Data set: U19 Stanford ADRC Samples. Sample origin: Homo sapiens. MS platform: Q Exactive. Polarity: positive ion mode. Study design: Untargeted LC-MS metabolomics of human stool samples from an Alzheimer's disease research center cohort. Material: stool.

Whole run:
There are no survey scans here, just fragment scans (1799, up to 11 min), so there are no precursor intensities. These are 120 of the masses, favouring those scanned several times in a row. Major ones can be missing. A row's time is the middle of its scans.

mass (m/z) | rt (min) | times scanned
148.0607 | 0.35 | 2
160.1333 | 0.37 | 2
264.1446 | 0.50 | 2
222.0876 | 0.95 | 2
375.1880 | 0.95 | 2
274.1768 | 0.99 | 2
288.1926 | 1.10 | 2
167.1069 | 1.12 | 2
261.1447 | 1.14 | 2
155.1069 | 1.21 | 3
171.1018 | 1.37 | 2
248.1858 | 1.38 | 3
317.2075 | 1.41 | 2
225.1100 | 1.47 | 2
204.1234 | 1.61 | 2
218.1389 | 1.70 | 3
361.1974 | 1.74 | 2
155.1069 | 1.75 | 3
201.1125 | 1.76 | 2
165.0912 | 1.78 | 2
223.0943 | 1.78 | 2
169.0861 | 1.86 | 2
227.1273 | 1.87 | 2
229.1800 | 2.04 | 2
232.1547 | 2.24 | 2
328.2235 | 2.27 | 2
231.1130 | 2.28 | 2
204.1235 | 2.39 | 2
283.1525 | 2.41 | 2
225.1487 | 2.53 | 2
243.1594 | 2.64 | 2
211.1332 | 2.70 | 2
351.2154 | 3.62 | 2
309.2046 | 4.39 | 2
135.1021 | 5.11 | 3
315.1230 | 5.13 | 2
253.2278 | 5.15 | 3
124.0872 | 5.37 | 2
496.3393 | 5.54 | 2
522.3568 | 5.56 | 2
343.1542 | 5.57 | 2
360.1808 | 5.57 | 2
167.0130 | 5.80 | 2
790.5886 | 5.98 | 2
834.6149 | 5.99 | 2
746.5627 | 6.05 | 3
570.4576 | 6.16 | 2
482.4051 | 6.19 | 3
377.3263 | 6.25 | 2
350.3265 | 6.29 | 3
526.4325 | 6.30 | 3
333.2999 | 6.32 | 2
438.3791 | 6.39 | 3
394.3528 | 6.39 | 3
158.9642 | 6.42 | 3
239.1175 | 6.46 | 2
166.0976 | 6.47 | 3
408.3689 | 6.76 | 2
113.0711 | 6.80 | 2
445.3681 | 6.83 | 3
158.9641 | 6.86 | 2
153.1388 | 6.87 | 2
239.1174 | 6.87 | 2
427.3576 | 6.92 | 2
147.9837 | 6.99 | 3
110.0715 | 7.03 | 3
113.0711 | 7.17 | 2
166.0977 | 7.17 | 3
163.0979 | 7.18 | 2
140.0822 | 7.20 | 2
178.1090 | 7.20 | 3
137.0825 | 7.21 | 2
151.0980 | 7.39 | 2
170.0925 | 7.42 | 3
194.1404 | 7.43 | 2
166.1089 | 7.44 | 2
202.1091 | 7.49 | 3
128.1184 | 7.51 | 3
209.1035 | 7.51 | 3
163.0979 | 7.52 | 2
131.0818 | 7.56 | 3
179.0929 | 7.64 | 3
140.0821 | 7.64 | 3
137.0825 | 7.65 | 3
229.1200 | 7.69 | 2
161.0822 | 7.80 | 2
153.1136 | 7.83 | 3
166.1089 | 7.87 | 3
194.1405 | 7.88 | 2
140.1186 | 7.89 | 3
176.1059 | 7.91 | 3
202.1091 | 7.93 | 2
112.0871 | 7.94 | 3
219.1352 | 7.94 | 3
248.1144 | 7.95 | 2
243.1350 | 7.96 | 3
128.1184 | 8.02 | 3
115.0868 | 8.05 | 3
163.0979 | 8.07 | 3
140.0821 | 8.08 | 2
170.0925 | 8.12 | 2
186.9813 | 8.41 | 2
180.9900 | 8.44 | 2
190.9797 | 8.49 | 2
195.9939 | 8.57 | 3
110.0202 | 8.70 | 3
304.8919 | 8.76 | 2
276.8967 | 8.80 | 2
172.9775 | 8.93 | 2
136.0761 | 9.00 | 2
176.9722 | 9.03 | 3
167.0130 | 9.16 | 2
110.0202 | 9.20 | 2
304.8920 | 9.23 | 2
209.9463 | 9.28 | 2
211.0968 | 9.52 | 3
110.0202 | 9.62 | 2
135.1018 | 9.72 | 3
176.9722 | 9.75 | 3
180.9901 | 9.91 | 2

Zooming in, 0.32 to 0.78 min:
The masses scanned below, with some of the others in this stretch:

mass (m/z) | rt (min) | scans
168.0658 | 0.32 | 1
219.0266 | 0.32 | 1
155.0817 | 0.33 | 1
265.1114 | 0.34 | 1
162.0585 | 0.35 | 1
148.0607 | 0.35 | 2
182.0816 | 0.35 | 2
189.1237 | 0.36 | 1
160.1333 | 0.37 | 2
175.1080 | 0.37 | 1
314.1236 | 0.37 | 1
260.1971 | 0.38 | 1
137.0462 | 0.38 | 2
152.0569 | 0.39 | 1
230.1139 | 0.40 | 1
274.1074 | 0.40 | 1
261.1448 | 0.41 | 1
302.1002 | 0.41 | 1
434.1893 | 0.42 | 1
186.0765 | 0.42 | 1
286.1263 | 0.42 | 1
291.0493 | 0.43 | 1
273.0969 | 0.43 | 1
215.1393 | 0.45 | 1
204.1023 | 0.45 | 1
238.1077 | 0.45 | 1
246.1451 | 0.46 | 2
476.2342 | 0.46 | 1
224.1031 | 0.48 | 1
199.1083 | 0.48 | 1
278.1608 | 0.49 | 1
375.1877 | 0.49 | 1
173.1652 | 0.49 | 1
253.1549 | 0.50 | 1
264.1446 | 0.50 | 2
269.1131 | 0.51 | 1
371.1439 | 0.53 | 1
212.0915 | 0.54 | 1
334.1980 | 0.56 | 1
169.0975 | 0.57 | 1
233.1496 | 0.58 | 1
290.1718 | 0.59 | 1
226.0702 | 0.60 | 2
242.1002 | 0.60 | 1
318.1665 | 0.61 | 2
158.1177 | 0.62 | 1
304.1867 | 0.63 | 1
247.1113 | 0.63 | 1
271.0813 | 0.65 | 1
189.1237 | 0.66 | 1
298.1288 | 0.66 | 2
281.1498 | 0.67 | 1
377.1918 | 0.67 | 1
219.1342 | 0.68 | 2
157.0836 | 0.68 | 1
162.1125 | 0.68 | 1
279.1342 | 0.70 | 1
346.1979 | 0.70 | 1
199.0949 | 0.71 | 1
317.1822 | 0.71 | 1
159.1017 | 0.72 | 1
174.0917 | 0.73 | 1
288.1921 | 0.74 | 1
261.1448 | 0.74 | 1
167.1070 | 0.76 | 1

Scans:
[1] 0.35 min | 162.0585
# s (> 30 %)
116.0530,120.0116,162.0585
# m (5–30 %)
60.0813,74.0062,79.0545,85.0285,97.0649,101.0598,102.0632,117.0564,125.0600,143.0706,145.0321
Tentatively S-allyl-L-cysteine, C=CCSCC(N)C(=O)O (C6H11NO2S, [M+H]+). Estimated probability 0.55. Class: Carboxylic acids and derivatives.
Peak formulas, by exact mass:
60.0813 C3H10N+
74.0062 C2H4NS+
79.0545 C6H7+
85.0285 C4H5O2+
97.0649 C6H9O+
101.0598 C5H9O2+
116.0530 C5H10NS+
120.0116 C3H6NO2S+
145.0321 C6H9O2S+
162.0585 C6H12NO2S+ precursor
Chance of each structure for C6H11NO2S [M+H]+:
S-allyl-L-cysteine, C=CCSCC(N)C(=O)O, p=55%
6-methylthiomorpholine-3-carboxylic acid, CC1CNC(C(=O)O)CS1, p=5%
5-methylthiomorpholine-3-carboxylic acid, CC1CSCC(C(=O)O)N1, p=3%
something else, p=37%

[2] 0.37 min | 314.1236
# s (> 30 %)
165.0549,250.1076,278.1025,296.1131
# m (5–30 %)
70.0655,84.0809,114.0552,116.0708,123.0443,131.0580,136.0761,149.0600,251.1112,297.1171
Likely formula C14H19NO7 ([M+H]+, ion C14H20NO7+). Estimated probability 0.98.
Peak formulas, by exact mass:
70.0655 C4H8N+
84.0809 C5H10N+
114.0552 C5H8NO2+
116.0708 C5H10NO2+
123.0443 C7H7O2+
136.0761 C8H10NO+
149.0600 C9H9O2+
165.0549 C9H9O3+
250.1076 C13H16NO4+
278.1025 C14H16NO5+
296.1131 C14H18NO6+
Chance of each structure for C14H19NO7 [M+H]+:
O=C(O)C(Cc1ccc(O)cc1)NCC1(O)OCC(O)C1O (in silico), p=13%
O=C(O)C(Cc1ccc(O)cc1)NCC(=O)C(O)C(O)CO (in silico), p=6%
something else, p=81%

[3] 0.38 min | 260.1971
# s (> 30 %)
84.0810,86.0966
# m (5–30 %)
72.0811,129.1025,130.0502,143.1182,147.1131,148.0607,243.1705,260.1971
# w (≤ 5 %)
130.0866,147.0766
Likely formula C12H25N3O3 ([M+H]+, ion C12H26N3O3+). Estimated probability 0.99.
Peak formulas, by exact mass:
72.0811 C4H10N+
84.0810 C5H10N+
86.0966 C5H12N+
129.1025 C6H13N2O+
130.0502 C5H8NO3+
130.0866 C6H12NO2+
143.1182 C7H15N2O+
147.0766 C5H11N2O3+
147.1131 C6H15N2O2+
243.1705 C12H23N2O3+
260.1971 C12H26N3O3+ precursor
Chance of each structure for C12H25N3O3 [M+H]+:
isoleucyl-lysine, CCC(C)C(N)C(=O)NC(CCCCN)C(=O)O, p=17%
leucyllysine, CC(C)CC(N)C(=O)NC(CCCCN)C(=O)O, p=10%
H-Lys-Leu-OH, CC(C)CC(NC(=O)C(N)CCCCN)C(=O)O, p=4%
Lysyl-Isoleucine, CCC(C)C(NC(=O)C(N)CCCCN)C(=O)O, p=4%
something else, p=65%

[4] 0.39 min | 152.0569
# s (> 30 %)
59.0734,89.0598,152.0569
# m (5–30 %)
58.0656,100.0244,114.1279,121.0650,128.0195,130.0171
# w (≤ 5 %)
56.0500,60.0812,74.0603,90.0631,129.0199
The ion is C5H6N5O+. Much of the strong signal is not assigned to this ion.

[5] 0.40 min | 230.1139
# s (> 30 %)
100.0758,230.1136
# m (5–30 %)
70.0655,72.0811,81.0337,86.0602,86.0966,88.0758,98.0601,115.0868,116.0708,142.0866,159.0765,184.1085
Likely formula C9H15N3O4 ([M+H]+, ion C9H16N3O4+). Estimated probability 0.77.
Peak formulas, by exact mass:
70.0655 C4H8N+
72.0811 C4H10N+
81.0337 C5H5O+
86.0602 C4H8NO+
86.0966 C5H12N+
88.0758 C4H10NO+
98.0601 C5H8NO+
100.0758 C5H10NO+
115.0868 C5H11N2O+
116.0708 C5H10NO2+
142.0866 C7H12NO2+
159.0765 C6H11N2O3+
184.1085 C8H14N3O2+
230.1136 C9H16N3O4+ precursor

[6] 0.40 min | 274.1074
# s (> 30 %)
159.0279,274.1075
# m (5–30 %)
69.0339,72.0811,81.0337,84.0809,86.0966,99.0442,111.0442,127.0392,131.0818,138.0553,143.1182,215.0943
Small ions: 143.1182 C7H15N2O+, 138.0553 C7H8NO2+, 131.0818 C5H11N2O2+, 127.0392 C6H7O3+, 111.0442 C6H7O2+, 99.0442 C5H7O2+, 86.0966 C5H12N+, 84.0809 C5H10N+, 81.0337 C5H5O+, 72.0811 C4H10N+, 69.0339 C4H5O+. No confident formula. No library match.

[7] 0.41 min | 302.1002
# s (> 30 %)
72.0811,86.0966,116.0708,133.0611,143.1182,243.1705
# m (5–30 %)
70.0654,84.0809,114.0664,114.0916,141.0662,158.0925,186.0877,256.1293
The ion is C11H21KNO6+. Another ion of the same compound would help confirm this.

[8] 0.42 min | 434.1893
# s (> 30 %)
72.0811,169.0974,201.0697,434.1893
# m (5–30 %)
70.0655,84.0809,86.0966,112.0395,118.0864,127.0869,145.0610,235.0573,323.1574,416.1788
Likely formula C17H31N5O4S2 ([M+H]+, ion C17H32N5O4S2+). Estimated probability 0.84.
Peak formulas, by exact mass:
70.0655 C4H8N+
72.0811 C4H10N+
84.0809 C5H10N+
86.0966 C5H12N+
112.0395 C5H6NO2+
118.0864 C5H12NO2+
127.0869 C6H11N2O+
145.0610 C5H9N2O3+
169.0974 C8H13N2O2+
323.1574 C12H27N4O2S2+
416.1788 C17H30N5O3S2+
434.1893 C17H32N5O4S2+ precursor

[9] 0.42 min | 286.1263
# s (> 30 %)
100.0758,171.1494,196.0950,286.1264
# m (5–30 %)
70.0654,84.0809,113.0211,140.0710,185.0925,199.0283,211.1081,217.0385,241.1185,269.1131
The ion is C11H21NNaO6+. Another ion of the same compound would help confirm this.

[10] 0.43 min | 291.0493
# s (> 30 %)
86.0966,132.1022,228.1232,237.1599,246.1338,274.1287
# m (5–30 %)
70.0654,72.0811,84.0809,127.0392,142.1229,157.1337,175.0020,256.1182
Best ion formula, uncertain: C10H12KN4O4+. Another ion of the same compound would help confirm this. Much of the strong signal is not assigned to this ion.

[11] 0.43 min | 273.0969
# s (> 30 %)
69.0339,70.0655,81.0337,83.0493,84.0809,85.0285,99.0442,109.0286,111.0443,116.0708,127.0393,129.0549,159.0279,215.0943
Mass differences fit C6H10O4 to 127.0393, C6H10O5 to 111.0443. Small ions: 129.0549 C6H9O3+, 127.0393 C6H7O3+, 116.0708 C5H10NO2+, 111.0443 C6H7O2+, 109.0286 C6H5O2+, 99.0442 C5H7O2+, 85.0285 C4H5O2+, 84.0809 C5H10N+, 83.0493 C5H7O+, 81.0337 C5H5O+, 70.0655 C4H8N+, 69.0339 C4H5O+. Often a marker: 84.0809 (lysine or pipecolate immonium), 70.0655 (proline immonium); isomers are possible. No confident formula. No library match.

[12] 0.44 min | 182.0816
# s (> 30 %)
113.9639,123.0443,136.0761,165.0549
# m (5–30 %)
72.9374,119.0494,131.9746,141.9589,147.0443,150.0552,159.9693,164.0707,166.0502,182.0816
The ion is C9H12NO3+. May be an in-source fragment. Estimated probability 1.00.
Peak formulas, by exact mass:
119.0494 C8H7O+
123.0443 C7H7O2+
136.0761 C8H10NO+
147.0443 C9H7O2+
150.0552 C8H8NO2+
164.0707 C9H10NO2+
165.0549 C9H9O3+
166.0502 C8H8NO3+
182.0816 C9H12NO3+ precursor

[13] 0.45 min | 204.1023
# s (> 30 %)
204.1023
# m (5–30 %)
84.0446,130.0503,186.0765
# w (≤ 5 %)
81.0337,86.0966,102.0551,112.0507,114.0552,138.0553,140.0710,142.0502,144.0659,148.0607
Best ion formula, uncertain: C12H14NO2+. Another ion of the same compound would help confirm this.

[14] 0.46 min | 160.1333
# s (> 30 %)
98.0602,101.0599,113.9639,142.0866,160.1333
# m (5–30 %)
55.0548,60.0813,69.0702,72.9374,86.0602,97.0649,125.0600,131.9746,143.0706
The ion is C8H18NO2+.

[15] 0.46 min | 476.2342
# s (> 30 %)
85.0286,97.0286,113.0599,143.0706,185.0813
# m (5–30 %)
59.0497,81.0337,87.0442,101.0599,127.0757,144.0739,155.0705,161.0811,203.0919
Likely formula C18H34O13 ([M+NH4]+, ion C18H38NO13+). Estimated probability 0.88.
Peak formulas, by exact mass:
59.0497 C3H7O+
81.0337 C5H5O+
85.0286 C4H5O2+
87.0442 C4H7O2+
97.0286 C5H5O2+
101.0599 C5H9O2+
113.0599 C6H9O2+
127.0757 C7H11O2+
143.0706 C7H11O3+
155.0705 C8H11O3+
161.0811 C7H13O4+
185.0813 C9H13O4+
203.0919 C9H15O5+

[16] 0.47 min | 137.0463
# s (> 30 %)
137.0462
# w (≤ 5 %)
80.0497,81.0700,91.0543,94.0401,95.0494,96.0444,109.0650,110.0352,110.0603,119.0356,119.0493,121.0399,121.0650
Likely formula C5H4N4O ([M+H]+, ion C5H5N4O+).

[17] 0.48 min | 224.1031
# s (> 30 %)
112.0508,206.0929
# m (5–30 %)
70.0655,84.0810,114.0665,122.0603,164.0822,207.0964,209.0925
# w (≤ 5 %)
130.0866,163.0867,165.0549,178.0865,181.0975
Likely formula C10H13N3O3 ([M+H]+, ion C10H14N3O3+). Estimated probability 0.79.
Peak formulas, by exact mass:
70.0655 C4H8N+
84.0810 C5H10N+
112.0508 C4H6N3O+
114.0665 C4H8N3O+
122.0603 C7H8NO+
164.0822 C8H10N3O+
181.0975 C9H13N2O2+
206.0929 C10H12N3O2+

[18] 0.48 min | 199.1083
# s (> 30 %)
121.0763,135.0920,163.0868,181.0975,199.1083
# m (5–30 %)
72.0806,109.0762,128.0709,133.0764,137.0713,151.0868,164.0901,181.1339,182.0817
Likely formula C9H14N2O3 ([M+H]+, ion C9H15N2O3+). Estimated probability 0.97.
Peak formulas, by exact mass:
72.0806 C4H10N+
109.0762 C6H9N2+
121.0763 C7H9N2+
128.0709 C6H10NO2+
133.0764 C8H9N2+
135.0920 C8H11N2+
137.0713 C7H9N2O+
151.0868 C8H11N2O+
163.0868 C9H11N2O+
181.0975 C9H13N2O2+
182.0817 C9H12NO3+
199.1083 C9H15N2O3+ precursor
Chance of each structure for C9H14N2O3 [M+H]+:
2-Methyl-3-(2',3',4'-trihydroxybutyl)pyrazine, Cc1nccnc1CC(O)C(O)CO, p=36%
4-(6-methylpyrazin-2-yl)butane-1,2,3-triol, Cc1cncc(CC(O)C(O)CO)n1, p=13%
something else, p=51%

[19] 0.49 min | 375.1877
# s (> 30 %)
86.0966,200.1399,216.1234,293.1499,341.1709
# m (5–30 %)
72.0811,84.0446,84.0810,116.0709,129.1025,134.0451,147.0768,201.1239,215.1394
Tentatively Leu-Asp-Gln, CC(C)CC(N)C(=O)NC(CC(=O)O)C(=O)NC(CCC(N)=O)C(=O)O or a related isomer (C15H26N4O7, [M+H]+). Estimated probability 0.52.
Peak formulas, by exact mass:
72.0811 C4H10N+
84.0446 C4H6NO+
84.0810 C5H10N+
86.0966 C5H12N+
116.0709 C5H10NO2+
129.1025 C6H13N2O+
134.0451 C4H8NO4+
147.0768 C5H11N2O3+
200.1399 C9H18N3O2+
201.1239 C9H17N2O3+
215.1394 C10H19N2O3+
216.1234 C10H18NO4+

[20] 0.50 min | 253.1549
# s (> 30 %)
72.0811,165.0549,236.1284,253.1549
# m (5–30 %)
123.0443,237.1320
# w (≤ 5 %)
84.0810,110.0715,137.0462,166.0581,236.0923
Likely N-(4-aminobutyl)-3-(3,4-dihydroxyphenyl)propanimidic acid, NCCCCNC(=O)CCc1ccc(O)c(O)c1 (C13H20N2O3, [M+H]+). Estimated probability 0.73.
Peak formulas, by exact mass:
72.0811 C4H10N+ (*CCCCN)
84.0810 C5H10N+
123.0443 C7H7O2+ (*Cc1ccc(O)c(O)c1)
165.0549 C9H9O3+ (*C(=O)CCc1ccc(O)c(O)c1)
236.1284 C13H18NO3+
253.1549 C13H21N2O3+ precursor
Chance of each structure for C13H20N2O3 [M+H]+:
N-(4-aminobutyl)-3-(3,4-dihydroxyphenyl)propanimidic acid, NCCCCNC(=O)CCc1ccc(O)c(O)c1, p=73%
something else, p=27%

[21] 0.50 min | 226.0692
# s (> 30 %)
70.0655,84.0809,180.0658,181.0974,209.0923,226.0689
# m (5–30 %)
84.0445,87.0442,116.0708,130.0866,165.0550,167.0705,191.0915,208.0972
The ion is C8H13NNaO5+. Another ion of the same compound would help confirm this. Estimated probability 0.93.
Peak formulas, by exact mass:
70.0655 C4H8N+
84.0445 C4H6NO+
84.0809 C5H10N+
87.0442 C4H7O2+
116.0708 C5H10NO2+
130.0866 C6H12NO2+
226.0689 C8H13NNaO5+ precursor

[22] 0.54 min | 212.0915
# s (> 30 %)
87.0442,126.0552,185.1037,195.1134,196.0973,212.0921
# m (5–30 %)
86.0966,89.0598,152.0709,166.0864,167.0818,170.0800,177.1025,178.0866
Best ion formula, uncertain: C10H14NO4+.

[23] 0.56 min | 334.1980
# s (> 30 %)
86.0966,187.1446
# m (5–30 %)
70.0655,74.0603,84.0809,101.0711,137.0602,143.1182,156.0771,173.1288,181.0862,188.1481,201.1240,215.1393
Likely formula C14H27N3O6 ([M+H]+, ion C14H28N3O6+). Estimated probability 0.93.
Peak formulas, by exact mass:
70.0655 C4H8N+
74.0603 C3H8NO+
84.0809 C5H10N+
86.0966 C5H12N+
101.0711 C4H9N2O+
137.0602 C8H9O2+
143.1182 C7H15N2O+
156.0771 C6H10N3O2+
173.1288 C8H17N2O2+
181.0862 C10H13O3+
187.1446 C9H19N2O2+
201.1240 C9H17N2O3+
215.1393 C10H19N2O3+
Chance of each structure for C14H27N3O6 [M+H]+:
Thr-Leu-Thr, CC(C)CC(NC(=O)C(N)C(C)O)C(=O)NC(C(=O)O)C(C)O, p=18%
Thr-Ile-Thr, CCC(C)C(NC(=O)C(N)C(C)O)C(=O)NC(C(=O)O)C(C)O, p=11%
something else, p=71%

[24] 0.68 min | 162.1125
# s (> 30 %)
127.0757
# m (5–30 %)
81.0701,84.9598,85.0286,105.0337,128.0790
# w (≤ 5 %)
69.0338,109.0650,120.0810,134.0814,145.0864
Likely formula C7H12O3 ([M+NH4]+, ion C7H16NO3+). Estimated probability 0.92.
Peak formulas, by exact mass:
81.0701 C6H9+
85.0286 C4H5O2+
109.0650 C7H9O+
127.0757 C7H11O2+

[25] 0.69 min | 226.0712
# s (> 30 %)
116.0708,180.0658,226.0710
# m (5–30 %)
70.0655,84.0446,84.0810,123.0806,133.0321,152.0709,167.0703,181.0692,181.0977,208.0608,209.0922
The ion is C10H12NO5+. Estimated probability 0.98.
Peak formulas, by exact mass:
70.0655 C4H8N+
84.0446 C4H6NO+
123.0806 C8H11O+
152.0709 C8H10NO2+
167.0703 C9H11O3+
180.0658 C9H10NO3+
208.0608 C10H10NO4+
226.0710 C10H12NO5+ precursor

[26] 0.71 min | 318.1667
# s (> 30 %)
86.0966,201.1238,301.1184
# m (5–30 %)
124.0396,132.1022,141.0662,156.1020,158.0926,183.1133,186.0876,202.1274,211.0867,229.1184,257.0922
Likely formula C13H23N3O6 ([M+H]+, ion C13H24N3O6+). Estimated probability 0.97. Class: Polypeptides.
Peak formulas, by exact mass:
86.0966 C5H12N+
124.0396 C6H6NO2+
132.1022 C6H14NO2+
141.0662 C6H9N2O2+
156.1020 C8H14NO2+
158.0926 C6H12N3O2+
183.1133 C9H15N2O2+
186.0876 C7H12N3O3+
201.1238 C9H17N2O3+
229.1184 C10H17N2O4+

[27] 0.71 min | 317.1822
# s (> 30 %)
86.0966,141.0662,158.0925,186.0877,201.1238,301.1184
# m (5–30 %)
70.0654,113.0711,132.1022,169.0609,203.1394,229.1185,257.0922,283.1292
Likely formula C13H24N4O5 ([M+H]+, ion C13H25N4O5+). Estimated probability 0.91.
Peak formulas, by exact mass:
70.0654 C4H8N+
86.0966 C5H12N+
113.0711 C5H9N2O+
132.1022 C6H14NO2+
141.0662 C6H9N2O2+
158.0925 C6H12N3O2+
169.0609 C7H9N2O3+
186.0877 C7H12N3O3+
201.1238 C9H17N2O3+
203.1394 C9H19N2O3+
229.1185 C10H17N2O4+

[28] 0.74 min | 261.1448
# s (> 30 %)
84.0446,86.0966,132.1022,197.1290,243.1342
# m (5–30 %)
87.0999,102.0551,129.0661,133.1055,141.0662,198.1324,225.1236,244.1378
Likely formula C11H20N2O5 ([M+H]+, ion C11H21N2O5+). Estimated probability 0.98. Class: Carboxylic acids and derivatives.
Peak formulas, by exact mass:
84.0446 C4H6NO+
86.0966 C5H12N+
102.0551 C4H8NO2+
129.0661 C5H9N2O2+
132.1022 C6H14NO2+
141.0662 C6H9N2O2+
197.1290 C10H17N2O2+
225.1236 C11H17N2O3+
243.1342 C11H19N2O4+
Chance of each structure for C11H20N2O5 [M+H]+:
glutamylisoleucine, CCC(C)C(NC(=O)C(N)CCC(=O)O)C(=O)O, p=43%
Glu-Leu, CC(C)CC(NC(=O)C(N)CCC(=O)O)C(=O)O, p=3%
gamma-Glu-Ile, CCC(C)C(NC(=O)CCC(N)C(=O)O)C(=O)O, p=3%
something else, p=51%

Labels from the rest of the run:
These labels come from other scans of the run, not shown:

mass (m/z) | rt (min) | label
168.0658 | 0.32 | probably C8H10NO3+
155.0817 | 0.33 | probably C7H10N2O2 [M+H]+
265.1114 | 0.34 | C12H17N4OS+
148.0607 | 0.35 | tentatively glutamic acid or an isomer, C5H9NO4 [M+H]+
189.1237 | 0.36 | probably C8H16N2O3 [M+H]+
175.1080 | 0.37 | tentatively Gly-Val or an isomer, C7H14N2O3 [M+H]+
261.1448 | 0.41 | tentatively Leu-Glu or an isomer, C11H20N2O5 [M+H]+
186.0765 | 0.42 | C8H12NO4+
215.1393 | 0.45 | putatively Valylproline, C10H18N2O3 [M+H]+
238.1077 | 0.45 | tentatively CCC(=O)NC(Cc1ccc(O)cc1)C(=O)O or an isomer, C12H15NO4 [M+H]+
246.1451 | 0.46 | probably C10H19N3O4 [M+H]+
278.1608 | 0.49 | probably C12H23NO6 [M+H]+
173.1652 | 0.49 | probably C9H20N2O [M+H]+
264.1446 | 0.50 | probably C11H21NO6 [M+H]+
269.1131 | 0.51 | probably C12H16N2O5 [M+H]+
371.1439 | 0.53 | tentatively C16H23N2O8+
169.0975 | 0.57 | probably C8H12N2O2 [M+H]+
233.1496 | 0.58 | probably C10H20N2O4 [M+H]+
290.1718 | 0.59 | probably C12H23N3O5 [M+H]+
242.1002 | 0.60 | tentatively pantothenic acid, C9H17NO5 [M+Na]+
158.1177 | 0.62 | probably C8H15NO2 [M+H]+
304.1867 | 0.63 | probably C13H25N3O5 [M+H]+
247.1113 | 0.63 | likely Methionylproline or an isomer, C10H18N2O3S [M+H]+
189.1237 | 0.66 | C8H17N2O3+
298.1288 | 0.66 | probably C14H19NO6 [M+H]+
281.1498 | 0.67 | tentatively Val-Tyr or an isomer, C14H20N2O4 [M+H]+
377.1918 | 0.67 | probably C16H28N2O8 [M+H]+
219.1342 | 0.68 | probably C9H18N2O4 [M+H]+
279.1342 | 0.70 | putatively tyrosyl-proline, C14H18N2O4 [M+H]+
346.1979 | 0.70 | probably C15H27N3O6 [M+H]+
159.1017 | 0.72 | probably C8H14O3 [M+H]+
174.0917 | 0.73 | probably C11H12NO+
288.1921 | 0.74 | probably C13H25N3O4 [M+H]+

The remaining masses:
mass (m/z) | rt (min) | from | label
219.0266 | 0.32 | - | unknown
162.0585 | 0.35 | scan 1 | tentatively S-allyl-L-cysteine, C6H11NO2S [M+H]+
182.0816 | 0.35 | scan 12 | C9H12NO3+
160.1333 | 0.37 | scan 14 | probably C8H18NO2+
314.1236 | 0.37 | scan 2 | probably C14H19NO7 [M+H]+
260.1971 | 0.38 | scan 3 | probably C12H25N3O3 [M+H]+
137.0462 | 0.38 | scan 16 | probably C5H4N4O [M+H]+
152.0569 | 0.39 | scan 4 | probably C5H6N5O+ (the spectrum may be mixed)
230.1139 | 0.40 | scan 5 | probably C9H15N3O4 [M+H]+
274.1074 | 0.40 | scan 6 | unknown
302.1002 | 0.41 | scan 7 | probably C11H21KNO6+
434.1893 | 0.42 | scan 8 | probably C17H31N5O4S2 [M+H]+
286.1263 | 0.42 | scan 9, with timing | probably [M+Na]+ of the molecule that gives 264.1446 (C11H21NO6)
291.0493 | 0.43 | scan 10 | tentatively C10H12KN4O4+ (the spectrum may be mixed)
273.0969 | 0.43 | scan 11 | unknown
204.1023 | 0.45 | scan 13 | tentatively C12H14NO2+
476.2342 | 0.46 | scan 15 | probably C18H34O13 [M+NH4]+
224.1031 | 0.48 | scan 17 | probably C10H13N3O3 [M+H]+
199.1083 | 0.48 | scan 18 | probably C9H14N2O3 [M+H]+
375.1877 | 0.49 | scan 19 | tentatively Leu-Asp-Gln or an isomer, C15H26N4O7 [M+H]+
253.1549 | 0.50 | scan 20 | likely N-(4-aminobutyl)-3-(3,4-dihydroxyphenyl)propanimidic acid, C13H20N2O3 [M+H]+
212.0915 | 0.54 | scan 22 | tentatively C10H14NO4+
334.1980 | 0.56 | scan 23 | probably C14H27N3O6 [M+H]+
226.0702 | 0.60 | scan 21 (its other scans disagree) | probably C8H13NNaO5+
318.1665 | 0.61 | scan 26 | probably C13H23N3O6 [M+H]+
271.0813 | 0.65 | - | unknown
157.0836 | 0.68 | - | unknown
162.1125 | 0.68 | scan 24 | probably C7H12O3 [M+NH4]+
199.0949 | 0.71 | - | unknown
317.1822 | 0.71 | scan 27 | probably C13H24N4O5 [M+H]+
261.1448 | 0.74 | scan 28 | probably C11H20N2O5 [M+H]+
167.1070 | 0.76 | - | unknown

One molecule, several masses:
- At 0.50 min, 2 masses probably come from one molecule, C11H21NO6: 264.1446 [M+H]+ and 286.1263 [M+Na]+.